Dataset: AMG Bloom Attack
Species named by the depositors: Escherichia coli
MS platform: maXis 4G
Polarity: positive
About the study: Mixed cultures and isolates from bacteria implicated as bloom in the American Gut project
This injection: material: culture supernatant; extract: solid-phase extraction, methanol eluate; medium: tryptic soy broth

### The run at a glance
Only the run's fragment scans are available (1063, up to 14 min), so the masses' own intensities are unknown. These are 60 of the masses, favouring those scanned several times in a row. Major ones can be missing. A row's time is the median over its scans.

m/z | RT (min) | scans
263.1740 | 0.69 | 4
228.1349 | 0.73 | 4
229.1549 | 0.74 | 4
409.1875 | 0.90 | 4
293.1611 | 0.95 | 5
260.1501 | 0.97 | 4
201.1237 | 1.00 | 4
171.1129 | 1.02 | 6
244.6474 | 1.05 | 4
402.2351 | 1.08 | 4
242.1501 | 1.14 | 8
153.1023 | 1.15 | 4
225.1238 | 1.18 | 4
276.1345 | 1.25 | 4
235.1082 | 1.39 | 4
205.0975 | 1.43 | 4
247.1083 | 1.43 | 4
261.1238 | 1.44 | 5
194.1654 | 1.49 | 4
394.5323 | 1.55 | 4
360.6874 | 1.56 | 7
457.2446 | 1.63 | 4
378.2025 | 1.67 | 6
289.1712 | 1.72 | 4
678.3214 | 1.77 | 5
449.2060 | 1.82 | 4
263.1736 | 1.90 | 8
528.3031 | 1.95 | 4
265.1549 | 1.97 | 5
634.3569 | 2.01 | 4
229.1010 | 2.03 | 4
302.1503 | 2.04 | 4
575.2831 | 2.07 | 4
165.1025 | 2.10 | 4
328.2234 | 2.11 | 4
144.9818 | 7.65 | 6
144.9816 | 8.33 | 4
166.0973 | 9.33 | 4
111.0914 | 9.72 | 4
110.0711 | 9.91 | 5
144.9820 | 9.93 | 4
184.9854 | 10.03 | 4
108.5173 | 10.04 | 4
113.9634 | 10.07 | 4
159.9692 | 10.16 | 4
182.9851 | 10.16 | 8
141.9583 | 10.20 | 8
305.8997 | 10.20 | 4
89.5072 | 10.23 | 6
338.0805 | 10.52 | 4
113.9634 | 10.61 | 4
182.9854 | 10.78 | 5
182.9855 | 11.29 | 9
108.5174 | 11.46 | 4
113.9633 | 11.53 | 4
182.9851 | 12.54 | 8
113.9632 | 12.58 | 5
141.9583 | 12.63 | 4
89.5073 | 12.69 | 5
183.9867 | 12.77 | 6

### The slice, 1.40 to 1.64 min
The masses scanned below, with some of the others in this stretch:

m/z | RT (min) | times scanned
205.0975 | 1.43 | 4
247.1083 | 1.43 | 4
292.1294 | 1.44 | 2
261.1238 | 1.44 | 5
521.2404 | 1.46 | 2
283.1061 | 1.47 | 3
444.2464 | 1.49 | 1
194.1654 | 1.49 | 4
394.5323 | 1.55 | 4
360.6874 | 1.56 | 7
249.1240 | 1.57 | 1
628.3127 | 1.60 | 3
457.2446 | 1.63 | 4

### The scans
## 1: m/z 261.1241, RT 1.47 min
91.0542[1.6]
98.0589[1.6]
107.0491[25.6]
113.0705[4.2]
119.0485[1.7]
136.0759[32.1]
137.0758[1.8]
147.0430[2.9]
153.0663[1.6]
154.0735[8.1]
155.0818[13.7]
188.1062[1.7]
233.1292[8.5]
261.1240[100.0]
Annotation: Level 2: cyclo(tyrosyl-prolyl) | C14H16N2O3 | [M+H]+ | O=C1C(Cc2ccc(O)cc2)N=C(O)C2CCCN12 A positional isomer or stereoisomer could give the same spectrum.
Fragment ions:
  91.0542 C7H7+ benzyl/tropylium
  98.0589 C5H8NO+
  107.0491 C7H7O+ hydroxybenzyl
  113.0705 C5H9N2O+
  119.0485 C8H7O+
  136.0759 C8H10NO+ tyrosine immonium
  147.0430 C9H7O2+
  153.0663 C7H9N2O2+ (*C1N=C(O)C2CCCN2C1=O)
  155.0818 C7H11N2O2+ (*C1N=C(O)C2CCCN2C1=O)
  188.1062 C12H14NO+
  233.1292 C13H17N2O2+
  261.1240 C14H17N2O3+ (precursor)

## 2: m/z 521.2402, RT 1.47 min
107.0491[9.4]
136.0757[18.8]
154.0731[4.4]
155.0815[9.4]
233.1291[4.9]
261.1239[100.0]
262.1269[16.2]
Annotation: Appears at about the same time as scan 1, and the two masses fit one molecule, C14H16N2O3, as [M+H]+ there and [2M+H]+ here. So this ion is probably C28H33N4O6+.
Fragment ions:
  107.0491 C7H7O+
  136.0757 C8H10NO+
  155.0815 C7H11N2O2+
  233.1291 C13H17N2O2+
  261.1239 C14H17N2O3+

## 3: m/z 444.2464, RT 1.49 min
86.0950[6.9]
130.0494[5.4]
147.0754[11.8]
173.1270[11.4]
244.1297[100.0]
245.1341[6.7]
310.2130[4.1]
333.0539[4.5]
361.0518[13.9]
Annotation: Likely formula C19H33N5O7 ([M+H]+, ion C19H34N5O7+). (p = 0.94).
Fragment ions:
  86.0950 C5H12N+
  130.0494 C5H8NO3+
  147.0754 C5H11N2O3+
  173.1270 C8H17N2O2+
  244.1297 C10H18N3O4+
  310.2130 C16H28N3O3+
Possible structures for C19H33N5O7 [M+H]+ (probability):
  CCC(C)C(NC(=O)C(N)CO)C(=O)N1CCCC1C(=O)NC(CCC(N)=O)C(=O)O (in silico) (13%)
  CC(C)CC(NC(=O)C(N)CO)C(=O)N1CCCC1C(=O)NC(CCC(N)=O)C(=O)O (in silico) (6%)
  something else (81%)

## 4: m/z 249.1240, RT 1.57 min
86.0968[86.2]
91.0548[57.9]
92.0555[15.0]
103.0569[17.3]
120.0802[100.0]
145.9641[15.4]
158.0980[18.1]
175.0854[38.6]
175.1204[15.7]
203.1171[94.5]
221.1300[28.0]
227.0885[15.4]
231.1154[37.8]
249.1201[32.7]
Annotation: Best ion formula, uncertain: C13H17N2O3+. (p = 0.84).
Fragment ions:
  86.0968 C5H12N+
  91.0548 C7H7+
  120.0802 C8H10N+
  175.0854 C10H11N2O+
  203.1171 C12H15N2O+
  221.1300 C12H17N2O2+
  249.1201 C13H17N2O3+ (precursor)

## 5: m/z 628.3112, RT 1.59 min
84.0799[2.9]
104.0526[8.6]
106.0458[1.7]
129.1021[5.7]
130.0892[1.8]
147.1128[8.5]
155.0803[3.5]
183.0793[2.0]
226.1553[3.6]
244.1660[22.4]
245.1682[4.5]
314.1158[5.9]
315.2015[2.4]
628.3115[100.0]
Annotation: Likely formula C27H45N7O8S ([M+H]+, ion C27H46N7O8S+). (p = 0.94).
Fragment ions:
  84.0799 C5H10N+
  104.0526 C4H10NS+
  129.1021 C6H13N2O+
  147.1128 C6H15N2O2+
  155.0803 C7H11N2O2+
  226.1553 C11H20N3O2+
  244.1660 C11H22N3O3+
  315.2015 C14H27N4O4+
  628.3115 C27H46N7O8S+ (precursor)
Possible structures for C27H45N7O8S [M+H]+ (probability):
  CSCCC(NC(=O)C(C)NC(=O)C1CCC(=O)N1)C(=O)NC(C)C(=O)N1CCCC1C(=O)NC(CCCCN)C(=O)O (in silico) (20%)
  something else (80%)

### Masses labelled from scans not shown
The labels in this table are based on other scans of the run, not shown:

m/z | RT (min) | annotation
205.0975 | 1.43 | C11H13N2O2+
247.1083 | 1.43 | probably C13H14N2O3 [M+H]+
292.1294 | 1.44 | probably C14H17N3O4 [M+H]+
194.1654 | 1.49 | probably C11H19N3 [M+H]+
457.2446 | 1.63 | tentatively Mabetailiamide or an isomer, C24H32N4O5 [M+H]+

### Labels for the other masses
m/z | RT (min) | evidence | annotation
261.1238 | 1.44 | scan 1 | putatively cyclo(tyrosyl-prolyl), C14H16N2O3 [M+H]+
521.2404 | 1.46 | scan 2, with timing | probably [2M+H]+ of the molecule that gives 261.1238 (putatively cyclo(tyrosyl-prolyl))
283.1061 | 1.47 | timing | probably [M+Na]+ of the molecule that gives 261.1238 (putatively cyclo(tyrosyl-prolyl))
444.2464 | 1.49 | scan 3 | probably C19H33N5O7 [M+H]+
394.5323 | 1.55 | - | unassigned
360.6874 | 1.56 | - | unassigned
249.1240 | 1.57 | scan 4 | tentatively C13H17N2O3+
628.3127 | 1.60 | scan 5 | probably C27H45N7O8S [M+H]+

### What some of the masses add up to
- At 1.44 min, 3 masses probably come from one molecule, putatively cyclo(tyrosyl-prolyl) (C14H16N2O3): 261.1238 [M+H]+, 283.1061 [M+Na]+ and 521.2404 [2M+H]+.